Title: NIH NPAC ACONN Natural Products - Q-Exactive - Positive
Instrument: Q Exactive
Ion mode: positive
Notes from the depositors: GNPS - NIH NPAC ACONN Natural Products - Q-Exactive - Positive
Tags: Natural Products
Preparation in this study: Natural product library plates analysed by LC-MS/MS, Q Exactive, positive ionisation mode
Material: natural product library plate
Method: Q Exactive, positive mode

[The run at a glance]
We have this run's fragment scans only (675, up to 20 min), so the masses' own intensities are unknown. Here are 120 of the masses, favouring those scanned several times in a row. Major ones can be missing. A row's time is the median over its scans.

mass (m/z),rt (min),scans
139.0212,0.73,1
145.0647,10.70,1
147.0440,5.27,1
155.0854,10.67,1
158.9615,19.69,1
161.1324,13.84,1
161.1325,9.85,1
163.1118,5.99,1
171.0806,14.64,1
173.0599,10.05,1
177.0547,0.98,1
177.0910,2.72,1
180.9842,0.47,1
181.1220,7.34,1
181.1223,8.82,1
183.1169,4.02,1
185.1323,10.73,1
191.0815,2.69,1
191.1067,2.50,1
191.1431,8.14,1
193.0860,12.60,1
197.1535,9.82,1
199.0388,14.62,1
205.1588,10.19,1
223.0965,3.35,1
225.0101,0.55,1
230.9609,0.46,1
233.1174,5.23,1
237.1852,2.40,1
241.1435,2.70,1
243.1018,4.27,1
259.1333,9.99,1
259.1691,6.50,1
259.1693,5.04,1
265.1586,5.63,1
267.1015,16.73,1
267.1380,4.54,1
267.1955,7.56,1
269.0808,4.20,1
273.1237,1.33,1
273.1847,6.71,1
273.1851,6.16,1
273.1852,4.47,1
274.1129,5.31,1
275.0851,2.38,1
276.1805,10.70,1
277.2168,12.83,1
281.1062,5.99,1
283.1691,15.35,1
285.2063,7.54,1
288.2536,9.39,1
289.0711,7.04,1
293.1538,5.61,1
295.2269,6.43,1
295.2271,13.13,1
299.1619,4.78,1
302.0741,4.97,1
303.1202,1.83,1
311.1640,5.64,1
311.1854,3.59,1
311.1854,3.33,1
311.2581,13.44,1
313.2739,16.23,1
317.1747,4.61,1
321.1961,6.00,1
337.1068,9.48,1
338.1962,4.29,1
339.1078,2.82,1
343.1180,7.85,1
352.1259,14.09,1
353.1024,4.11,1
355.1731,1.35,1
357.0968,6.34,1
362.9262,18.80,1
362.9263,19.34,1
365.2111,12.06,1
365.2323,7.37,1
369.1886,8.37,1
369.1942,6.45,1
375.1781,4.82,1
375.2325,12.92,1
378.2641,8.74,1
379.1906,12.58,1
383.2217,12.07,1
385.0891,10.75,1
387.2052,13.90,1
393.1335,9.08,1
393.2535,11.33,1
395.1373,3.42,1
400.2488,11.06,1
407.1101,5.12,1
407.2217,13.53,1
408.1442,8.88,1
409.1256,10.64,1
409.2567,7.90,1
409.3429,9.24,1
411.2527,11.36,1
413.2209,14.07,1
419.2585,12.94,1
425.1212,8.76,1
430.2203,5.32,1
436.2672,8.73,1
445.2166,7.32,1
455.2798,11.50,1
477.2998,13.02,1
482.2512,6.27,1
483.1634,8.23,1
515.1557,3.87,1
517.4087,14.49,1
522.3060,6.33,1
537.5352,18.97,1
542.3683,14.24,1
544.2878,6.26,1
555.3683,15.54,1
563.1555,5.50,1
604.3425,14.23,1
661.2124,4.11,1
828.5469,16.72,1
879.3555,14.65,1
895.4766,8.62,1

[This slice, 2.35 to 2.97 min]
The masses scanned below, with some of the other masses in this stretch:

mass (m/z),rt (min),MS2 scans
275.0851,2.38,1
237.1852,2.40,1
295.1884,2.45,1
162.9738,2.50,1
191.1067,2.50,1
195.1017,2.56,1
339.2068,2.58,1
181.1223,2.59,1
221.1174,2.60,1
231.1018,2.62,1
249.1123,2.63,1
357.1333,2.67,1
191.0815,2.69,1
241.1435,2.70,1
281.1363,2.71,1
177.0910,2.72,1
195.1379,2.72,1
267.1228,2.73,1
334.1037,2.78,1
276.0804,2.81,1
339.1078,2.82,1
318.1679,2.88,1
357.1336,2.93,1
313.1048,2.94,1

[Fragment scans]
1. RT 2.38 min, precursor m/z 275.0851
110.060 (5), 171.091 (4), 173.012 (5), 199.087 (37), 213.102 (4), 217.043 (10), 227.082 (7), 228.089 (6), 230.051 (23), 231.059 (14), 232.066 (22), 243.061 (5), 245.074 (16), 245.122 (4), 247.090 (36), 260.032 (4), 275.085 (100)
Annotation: Best ion formula, uncertain: C14H15N2O2S+. (p = 0.56).
Annotated peaks: 275.085 precursor | 247.090 C13H15N2OS+ loss of CO | 245.074 C13H13N2OS+ loss of CH2O | 232.066 C12H12N2OS+• | 231.059 C12H11N2OS+ loss of C2H4O | 230.051 C12H10N2OS+• | 228.089 C13H12N2O2+• | 227.082 C13H11N2O2+ loss of CH4S | 217.043 C11H9N2OS+ loss of C3H6O | 213.102 C13H13N2O+ loss of CH2OS | 199.087 C12H11N2O+ loss of C2H4OS | 171.091 C11H11N2+ loss of C3H4O2S | 110.060 C6H8NO+ loss of C8H7NOS

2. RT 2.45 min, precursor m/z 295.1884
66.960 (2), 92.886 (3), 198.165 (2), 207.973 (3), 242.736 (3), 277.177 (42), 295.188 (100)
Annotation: Best ion formula, uncertain: C15H28NaO4+. (p = 0.66).
Annotated peaks: 295.188 precursor | 277.177 C15H26NaO3+ loss of H2O

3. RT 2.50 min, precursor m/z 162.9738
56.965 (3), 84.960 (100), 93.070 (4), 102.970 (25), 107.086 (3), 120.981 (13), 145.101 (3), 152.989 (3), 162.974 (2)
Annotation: Likely calcium adduct ion: CaC3H7O3S+. (p = 0.65)

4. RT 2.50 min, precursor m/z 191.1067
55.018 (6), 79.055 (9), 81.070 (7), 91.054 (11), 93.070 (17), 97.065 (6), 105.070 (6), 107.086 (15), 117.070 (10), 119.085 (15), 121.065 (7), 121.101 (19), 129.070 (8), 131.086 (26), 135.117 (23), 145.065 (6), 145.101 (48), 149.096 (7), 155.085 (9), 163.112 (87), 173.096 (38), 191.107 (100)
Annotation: The ion is C12H15O2+. (p = 1.00).
Annotated peaks: 191.107 precursor | 173.096 C12H13O+ loss of H2O | 163.112 C11H15O+ loss of CO | 155.085 C12H11+ loss of 2 H2O | 149.096 C10H13O+ loss of C2H2O | 145.101 C11H13+ loss of CH2O2 | 145.065 C10H9O+ loss of C2H6O | 135.117 C10H15+ loss of C2O2 | 131.086 C10H11+ loss of C2H4O2 | 129.070 C10H9+ loss of C2H6O2 | 121.101 C9H13+ loss of C3H2O2 | 121.065 C8H9O+ loss of C4H6O | 119.085 C9H11+ loss of C3H4O2 | 117.070 C9H9+ loss of C3H6O2 | 107.086 C8H11+ loss of C4H4O2 | 105.070 C8H9+ loss of C4H6O2 | 97.065 C6H9O+ loss of C6H6O | 93.070 C7H9+ loss of C5H6O2 | 91.054 C7H7+ loss of C5H8O2 | 81.070 C6H9+ loss of C6H6O2 | 79.055 C6H7+ loss of C6H8O2 | 55.018 C3H3O+ loss of C9H12O
Structure candidates, most likely first: CCC=Cc1oc(O)c2c1CCC=C2 as [M+H]+ 0.09 | O=C1CC2CCC(=O)C2CC=CCCO1 as [M+H-H2O]+ 0.05 | O=C(O)CCCCCCC1=CC=CC1=O as [M+H-H2O]+ (in silico) 0.04 | none of these 0.82

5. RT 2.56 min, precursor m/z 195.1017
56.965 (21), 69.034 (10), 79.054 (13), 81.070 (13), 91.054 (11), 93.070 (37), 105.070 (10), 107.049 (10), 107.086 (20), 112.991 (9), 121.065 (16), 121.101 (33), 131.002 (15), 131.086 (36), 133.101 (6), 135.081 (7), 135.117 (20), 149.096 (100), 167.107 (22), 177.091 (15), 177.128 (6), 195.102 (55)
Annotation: The ion is C11H15O3+. (p = 1.00).
Annotated peaks: 195.102 precursor | 177.091 C11H13O2+ loss of H2O | 167.107 C10H15O2+ loss of CO | 149.096 C10H13O+ loss of CH2O2 | 135.081 C9H11O+ loss of C2H4O2 | 133.101 C10H13+ loss of CH2O3 | 131.086 C10H11+ loss of CH2O2 + H2O | 121.101 C9H13+ loss of C2H2O3 | 121.065 C8H9O+ loss of C3H6O2 | 107.086 C8H11+ loss of C3H4O3 | 107.049 C7H7O+ loss of C4H8O2 | 105.070 C8H9+ loss of C3H6O3 | 93.070 C7H9+ loss of C4H6O3 | 91.054 C7H7+ loss of C4H8O3 | 81.070 C6H9+ loss of C5H6O3 | 79.054 C6H7+ loss of C5H8O3 | 69.034 C4H5O+ loss of C7H10O2

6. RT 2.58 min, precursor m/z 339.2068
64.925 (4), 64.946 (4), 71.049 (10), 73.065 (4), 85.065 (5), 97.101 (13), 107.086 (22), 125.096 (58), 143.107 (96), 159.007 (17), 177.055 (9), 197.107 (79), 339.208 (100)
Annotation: Likely Isochrysotricine, Cn1ccc2c3ccccc3nc-2c1CC1(C)CCC(C(C)(C)O)O1 (C21H26N2O2, [M+H]+). (p = 0.76). Class: Harmala alkaloids.
Annotated peaks: 339.208 precursor | 197.107 C13H13N2+ (*Cc1c2nc3ccccc3c-2ccn1C) | 143.107 C8H15O2+ (*C1(C)CCC(C(C)(C)O)O1) | 125.096 C8H13O+ | 107.086 C8H11+ | 97.101 C7H13+ | 85.065 C5H9O+ | 73.065 C4H9O+ | 71.049 C4H7O+
Structure candidates for C21H26N2O2 [M+H]+, most likely first: Isochrysotricine, Cn1ccc2c3ccccc3nc-2c1CC1(C)CCC(C(C)(C)O)O1 0.76 | none of these 0.24

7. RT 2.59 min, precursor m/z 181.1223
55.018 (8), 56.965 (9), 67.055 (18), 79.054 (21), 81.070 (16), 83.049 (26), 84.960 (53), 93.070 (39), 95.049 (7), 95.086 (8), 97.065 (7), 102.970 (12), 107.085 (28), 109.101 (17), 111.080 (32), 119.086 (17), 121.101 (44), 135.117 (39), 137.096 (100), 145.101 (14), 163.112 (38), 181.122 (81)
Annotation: The ion is C11H17O2+. (p = 1.00).
Annotated peaks: 181.122 precursor | 163.112 C11H15O+ loss of H2O | 145.101 C11H13+ loss of 2 H2O | 137.096 C9H13O+ loss of C2H4O | 135.117 C10H15+ loss of CH2O2 | 121.101 C9H13+ loss of C2H4O2 | 119.086 C9H11+ loss of C2H6O2 | 111.080 C7H11O+ loss of C4H6O | 109.101 C8H13+ loss of C3H4O2 | 107.085 C8H11+ loss of C3H6O2 | 97.065 C6H9O+ loss of C5H8O | 95.086 C7H11+ loss of C4H6O2 | 95.049 C6H7O+ loss of C5H10O | 93.070 C7H9+ loss of C4H8O2 | 83.049 C5H7O+ loss of C6H10O | 81.070 C6H9+ loss of C5H8O2 | 79.054 C6H7+ loss of C5H10O2 | 67.055 C5H7+ loss of C6H10O2 | 55.018 C3H3O+ loss of C8H14O

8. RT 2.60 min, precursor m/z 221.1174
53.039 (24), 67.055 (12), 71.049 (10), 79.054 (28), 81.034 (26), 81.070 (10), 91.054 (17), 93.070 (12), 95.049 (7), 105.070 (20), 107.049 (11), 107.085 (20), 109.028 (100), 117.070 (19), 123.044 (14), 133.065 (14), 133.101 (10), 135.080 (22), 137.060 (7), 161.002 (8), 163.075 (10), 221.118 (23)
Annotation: The ion is C13H17O3+. (p = 1.00).
Annotated peaks: 221.118 precursor | 163.075 C10H11O2+ loss of C3H6O | 137.060 C8H9O2+ loss of C5H8O | 135.080 C9H11O+ loss of C4H6O2 | 133.101 C10H13+ loss of C3H4O3 | 133.065 C9H9O+ loss of C4H8O2 | 123.044 C7H7O2+ loss of C6H10O | 117.070 C9H9+ loss of C4H8O3 | 109.028 C6H5O2+ loss of C7H12O | 107.085 C8H11+ loss of C5H6O3 | 107.049 C7H7O+ loss of C6H10O2 | 105.070 C8H9+ loss of C5H8O3 | 95.049 C6H7O+ loss of C7H10O2 | 93.070 C7H9+ loss of C6H8O3 | 91.054 C7H7+ loss of C6H10O3 | 81.070 C6H9+ loss of C7H8O3 | 81.034 C5H5O+ loss of C8H12O2 | 79.054 C6H7+ loss of C7H10O3 | 71.049 C4H7O+ loss of C9H10O2 | 67.055 C5H7+ loss of C8H10O3 | 53.039 C4H5+ loss of C9H12O3
Structure candidates for C13H18O4 [M+H-H2O]+, most likely first: 8-(5-formylfuran-2-yl)octanoic acid, O=Cc1ccc(CCCCCCCC(=O)O)o1 0.37 | none of these 0.63

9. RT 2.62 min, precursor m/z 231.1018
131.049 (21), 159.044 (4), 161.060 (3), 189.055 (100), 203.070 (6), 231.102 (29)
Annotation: The ion is C14H15O3+. (p = 1.00). Class: Coumarins and derivatives.
Annotated peaks: 231.102 precursor | 203.070 C12H11O3+ loss of C2H4 | 189.055 C11H9O3+ loss of C3H6 | 159.044 C10H7O2+ loss of C4H8O | 131.049 C9H7O+ loss of C5H8O2

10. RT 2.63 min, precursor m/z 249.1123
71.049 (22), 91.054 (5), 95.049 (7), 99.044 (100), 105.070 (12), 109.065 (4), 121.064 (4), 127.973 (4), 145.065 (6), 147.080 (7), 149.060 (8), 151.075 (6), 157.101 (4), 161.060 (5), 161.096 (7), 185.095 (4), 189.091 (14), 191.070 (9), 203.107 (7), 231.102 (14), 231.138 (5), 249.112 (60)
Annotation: The ion is C14H17O4+. (p = 1.00).
Annotated peaks: 249.112 precursor | 231.102 C14H15O3+ loss of H2O | 203.107 C13H15O2+ loss of CH2O2 | 191.070 C11H11O3+ loss of C3H6O | 189.091 C12H13O2+ loss of C2H4O2 | 185.095 C13H13O+ loss of CH2O2 + H2O | 161.096 C11H13O+ loss of C3H4O3 | 161.060 C10H9O2+ loss of C4H8O2 | 157.101 C12H13+ loss of C2H4O4 | 151.075 C9H11O2+ loss of C5H6O2 | 149.060 C9H9O2+ loss of C5H8O2 | 147.080 C10H11O+ loss of C4H6O3 | 145.065 C10H9O+ loss of C4H8O3 | 121.064 C8H9O+ loss of C6H8O3 | 109.065 C7H9O+ loss of C7H8O3 | 105.070 C8H9+ loss of C6H8O4 | 99.044 C5H7O2+ loss of C9H10O2 | 95.049 C6H7O+ loss of C8H10O3 | 91.054 C7H7+ loss of C7H10O4 | 71.049 C4H7O+ loss of C10H10O3

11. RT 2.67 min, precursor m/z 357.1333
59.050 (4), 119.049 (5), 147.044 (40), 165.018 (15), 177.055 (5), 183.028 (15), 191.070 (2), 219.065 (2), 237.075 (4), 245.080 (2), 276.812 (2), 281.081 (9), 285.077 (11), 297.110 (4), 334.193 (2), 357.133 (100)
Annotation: [M+H]+ of C20H20O6; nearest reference CC(C)(O)C1Oc2cc3c(cc2C1O)C(=O)CC(c1ccc(O)cc1)O3, or a close isomer.
Annotated peaks: 357.133 precursor | 285.077 C16H13O5+ loss of C4H8O | 281.081 C17H13O4+ loss of C3H8O2 | 245.080 C14H13O4+ loss of C6H8O2 | 237.075 C12H13O5+ loss of C8H8O | 219.065 C12H11O4+ loss of C8H10O2 | 191.070 C11H11O3+ loss of C9H10O3 | 183.028 C8H7O5+ loss of C12H14O | 177.055 C10H9O3+ loss of C10H12O3 | 165.018 C8H5O4+ loss of C12H16O2 | 147.044 C9H7O2+ | 119.049 C8H7O+

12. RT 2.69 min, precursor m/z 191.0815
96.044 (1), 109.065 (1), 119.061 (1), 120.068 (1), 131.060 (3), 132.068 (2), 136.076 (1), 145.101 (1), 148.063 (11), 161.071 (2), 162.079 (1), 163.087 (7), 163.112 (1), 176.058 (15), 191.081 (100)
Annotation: Likely formula C10H10N2O2 ([M+H]+, ion C10H11N2O2+). (p = 0.95).
Annotated peaks: 191.081 precursor | 176.058 C9H8N2O2+• | 163.087 C9H11N2O+ loss of CO | 161.071 C9H9N2O+ loss of CH2O | 148.063 C8H8N2O+• | 136.076 C8H10NO+ loss of C2HNO | 132.068 C8H8N2+• | 131.060 C8H7N2+ loss of C2H4O2 | 119.061 C7H7N2+ loss of C3H4O2 | 109.065 C7H9O+ loss of C3H2N2O | 96.044 C5H6NO+ loss of C5H5NO
Structure candidates for C10H10N2O2 [M+H]+, most likely first: COc1cc(-c2ccc[nH]2)[nH]c1C=O 0.50 | none of these 0.50

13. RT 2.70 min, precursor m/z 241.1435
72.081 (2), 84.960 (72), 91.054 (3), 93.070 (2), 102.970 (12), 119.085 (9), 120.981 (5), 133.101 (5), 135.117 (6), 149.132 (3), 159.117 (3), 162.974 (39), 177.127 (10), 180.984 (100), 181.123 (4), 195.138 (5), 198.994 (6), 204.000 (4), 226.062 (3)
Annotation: Best ion formula, uncertain: C13H21O4+. The call may need more than this one scan. Much of the strong signal is not assigned to this ion.

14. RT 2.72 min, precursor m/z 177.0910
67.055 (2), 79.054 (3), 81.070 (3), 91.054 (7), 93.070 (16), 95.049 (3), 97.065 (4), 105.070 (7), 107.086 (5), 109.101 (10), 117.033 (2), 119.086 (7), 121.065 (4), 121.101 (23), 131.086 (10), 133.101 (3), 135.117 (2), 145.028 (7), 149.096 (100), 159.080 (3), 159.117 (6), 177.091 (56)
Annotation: The ion is C11H13O2+. (p = 1.00).
Annotated peaks: 177.091 precursor | 149.096 C10H13O+ loss of CO | 131.086 C10H11+ loss of CH2O2 | 121.101 C9H13+ loss of C2O2 | 119.086 C9H11+ loss of C2H2O2 | 107.086 C8H11+ loss of C3H2O2 | 105.070 C8H9+ loss of C3H4O2 | 93.070 C7H9+ loss of C4H4O2 | 91.054 C7H7+ loss of C4H6O2

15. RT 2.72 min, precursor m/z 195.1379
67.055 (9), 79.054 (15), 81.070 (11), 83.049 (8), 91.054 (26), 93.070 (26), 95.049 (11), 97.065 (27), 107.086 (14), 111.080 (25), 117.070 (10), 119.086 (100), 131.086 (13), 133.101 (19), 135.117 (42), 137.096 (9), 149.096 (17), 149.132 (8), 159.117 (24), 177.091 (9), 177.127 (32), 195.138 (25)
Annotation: The ion is C12H19O2+. (p = 1.00).
Annotated peaks: 195.138 precursor | 177.127 C12H17O+ loss of H2O | 159.117 C12H15+ loss of 2 H2O | 149.132 C11H17+ loss of CH2O2 | 149.096 C10H13O+ loss of C2H6O | 137.096 C9H13O+ loss of C3H6O | 135.117 C10H15+ loss of C2H4O2 | 133.101 C10H13+ loss of C2H6O2 | 131.086 C10H11+ | 119.086 C9H11+ loss of C3H8O2 | 117.070 C9H9+ | 111.080 C7H11O+ loss of C5H8O | 107.086 C8H11+ loss of C4H8O2 | 97.065 C6H9O+ loss of C6H10O | 95.049 C6H7O+ loss of C6H12O | 93.070 C7H9+ loss of C5H10O2 | 91.054 C7H7+ loss of C5H12O2 | 83.049 C5H7O+ loss of C7H12O | 81.070 C6H9+ loss of C6H10O2 | 79.054 C6H7+ loss of C6H12O2 | 67.055 C5H7+ loss of C7H12O2

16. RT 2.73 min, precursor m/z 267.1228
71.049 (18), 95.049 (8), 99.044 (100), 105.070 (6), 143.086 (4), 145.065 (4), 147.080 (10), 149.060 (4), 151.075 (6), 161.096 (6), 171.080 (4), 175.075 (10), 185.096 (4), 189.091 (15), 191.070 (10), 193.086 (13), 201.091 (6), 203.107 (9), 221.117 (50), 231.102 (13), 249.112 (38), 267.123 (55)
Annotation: The ion is C14H19O5+. (p = 0.99).
Annotated peaks: 267.123 precursor | 249.112 C14H17O4+ loss of H2O | 231.102 C14H15O3+ loss of 2 H2O | 221.117 C13H17O3+ loss of CH2O2 | 203.107 C13H15O2+ loss of CH2O2 + H2O | 201.091 C13H13O2+ | 193.086 C11H13O3+ loss of C3H6O2 | 191.070 C11H11O3+ loss of C3H8O2 | 189.091 C12H13O2+ loss of C2H6O3 | 175.075 C11H11O2+ loss of C3H8O3 | 171.080 C12H11O+ | 161.096 C11H13O+ loss of C3H6O4 | 151.075 C9H11O2+ loss of C5H8O3 | 149.060 C9H9O2+ loss of C5H10O3 | 147.080 C10H11O+ loss of C4H8O4 | 145.065 C10H9O+ loss of C4H10O4 | 143.086 C11H11+ loss of C3H8O5 | 105.070 C8H9+ loss of C6H10O5 | 99.044 C5H7O2+ loss of C9H12O3 | 95.049 C6H7O+ loss of C8H12O4 | 71.049 C4H7O+ loss of C10H12O4

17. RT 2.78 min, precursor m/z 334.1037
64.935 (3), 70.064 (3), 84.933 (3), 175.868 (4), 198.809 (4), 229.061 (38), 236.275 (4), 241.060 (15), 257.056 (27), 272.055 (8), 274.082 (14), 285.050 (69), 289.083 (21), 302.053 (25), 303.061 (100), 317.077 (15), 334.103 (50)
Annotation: Best ion formula, uncertain: C15H16N3O6+. (p = 0.85).
Annotated peaks: 334.103 precursor | 317.077 C15H13N2O6+ loss of NH3 | 303.061 C14H11N2O6+ loss of CH5N | 302.053 C14H10N2O6+• | 289.083 C14H13N2O5+ loss of CH3NO | 285.050 C14H9N2O5+ | 274.082 C13H12N3O4+ loss of C2H4O2 | 272.055 C14H10NO5+ loss of CH6N2O | 257.056 C13H9N2O4+ loss of C2H7NO2 | 241.060 C13H9N2O3+ loss of C2H7NO3 | 229.061 C12H9N2O3+ loss of C3H7NO3

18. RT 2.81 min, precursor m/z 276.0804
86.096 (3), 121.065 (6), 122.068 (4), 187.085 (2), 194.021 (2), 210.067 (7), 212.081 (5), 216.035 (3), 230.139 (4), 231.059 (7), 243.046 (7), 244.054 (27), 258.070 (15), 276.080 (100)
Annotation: [M+H]+ of C13H13N3O2S. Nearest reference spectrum Collismycin A, COc1cc(-c2ccccn2)nc(C=NO)c1SC; the fit is partial, so an isomer is as likely. Belongs to Organoheterocyclic compounds > Pyridines and derivatives.
Annotated peaks: 276.080 precursor | 258.070 C13H12N3OS+ loss of H2O | 244.054 C12H10N3OS+ loss of CH4O | 243.046 C12H9N3OS+• | 231.059 C12H11N2OS+ loss of CH3NO | 216.035 C11H8N2OS+• | 212.081 C12H10N3O+ loss of CH4OS | 210.067 C12H8N3O+

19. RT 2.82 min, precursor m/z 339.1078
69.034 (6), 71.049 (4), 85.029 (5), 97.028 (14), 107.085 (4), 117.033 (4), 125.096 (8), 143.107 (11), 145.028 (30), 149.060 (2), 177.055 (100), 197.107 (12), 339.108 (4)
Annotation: The ion is C16H19O8+. (p = 1.00). Class: Cinnamic acids and derivatives.
Annotated peaks: 339.108 precursor | 177.055 C10H9O3+ loss of C6H10O5 | 145.028 C9H5O2+ loss of C7H14O6 | 143.107 C8H15O2+ loss of C8H4O6 | 125.096 C8H13O+ | 117.033 C8H5O+ | 107.085 C8H11+ | 97.028 C5H5O2+ | 85.029 C4H5O2+ | 71.049 C4H7O+ | 69.034 C4H5O+

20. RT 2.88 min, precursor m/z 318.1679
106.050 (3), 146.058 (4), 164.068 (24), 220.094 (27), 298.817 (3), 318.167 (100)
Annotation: Likely formula C16H25NO4 ([M+Na]+, ion C16H25NNaO4+). (p = 0.79).
Annotated peaks: 318.167 precursor | 220.094 C10H15NNaO3+ loss of C6H10O | 164.068 C7H11NNaO2+ loss of C9H14O2 | 146.058 C7H9NNaO+ loss of C9H16O3 | 106.050 C3H8NO3+

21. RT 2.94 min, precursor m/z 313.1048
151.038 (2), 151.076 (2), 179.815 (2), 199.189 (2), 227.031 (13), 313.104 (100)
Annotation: Best ion formula, uncertain: C16H18NaO5+. (p = 0.87).
Annotated peaks: 313.104 precursor | 227.031 C11H8NaO4+ loss of C5H10O | 151.076 C9H11O2+ loss of C7H7NaO3 | 151.038 C8H7O3+ loss of C8H11NaO2

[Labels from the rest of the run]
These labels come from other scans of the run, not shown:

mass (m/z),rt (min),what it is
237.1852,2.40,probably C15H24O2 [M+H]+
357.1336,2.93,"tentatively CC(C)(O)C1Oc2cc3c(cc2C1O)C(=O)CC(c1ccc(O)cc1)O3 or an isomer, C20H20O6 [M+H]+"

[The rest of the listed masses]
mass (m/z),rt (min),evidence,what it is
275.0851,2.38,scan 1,tentatively C14H15N2O2S+
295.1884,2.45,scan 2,tentatively C15H28NaO4+
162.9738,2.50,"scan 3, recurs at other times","probably a calcium adduct ion (perhaps background, or a peak's tail)"
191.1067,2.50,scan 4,C12H15O2+
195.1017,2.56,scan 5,C11H15O3+
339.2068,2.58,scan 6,"likely Isochrysotricine, C21H26N2O2 [M+H]+"
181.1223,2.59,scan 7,C11H17O2+
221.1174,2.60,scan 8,C13H17O3+
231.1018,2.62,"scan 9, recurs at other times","C14H15O3+ (perhaps background, or a peak's tail)"
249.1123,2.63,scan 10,C14H17O4+
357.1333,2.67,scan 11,"tentatively CC(C)(O)C1Oc2cc3c(cc2C1O)C(=O)CC(c1ccc(O)cc1)O3 or an isomer, C20H20O6 [M+H]+"
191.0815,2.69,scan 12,probably C10H10N2O2 [M+H]+
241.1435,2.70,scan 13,tentatively C13H21O4+ (the spectrum may be mixed)
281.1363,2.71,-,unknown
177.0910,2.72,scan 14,C11H13O2+
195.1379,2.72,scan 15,C12H19O2+
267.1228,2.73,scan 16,C14H19O5+
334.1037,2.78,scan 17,tentatively C15H16N3O6+
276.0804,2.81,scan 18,"tentatively Collismycin A or an isomer, C13H13N3O2S [M+H]+"
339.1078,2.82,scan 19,C16H19O8+
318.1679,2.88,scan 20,probably C16H25NO4 [M+Na]+
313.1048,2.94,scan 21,tentatively C16H18NaO5+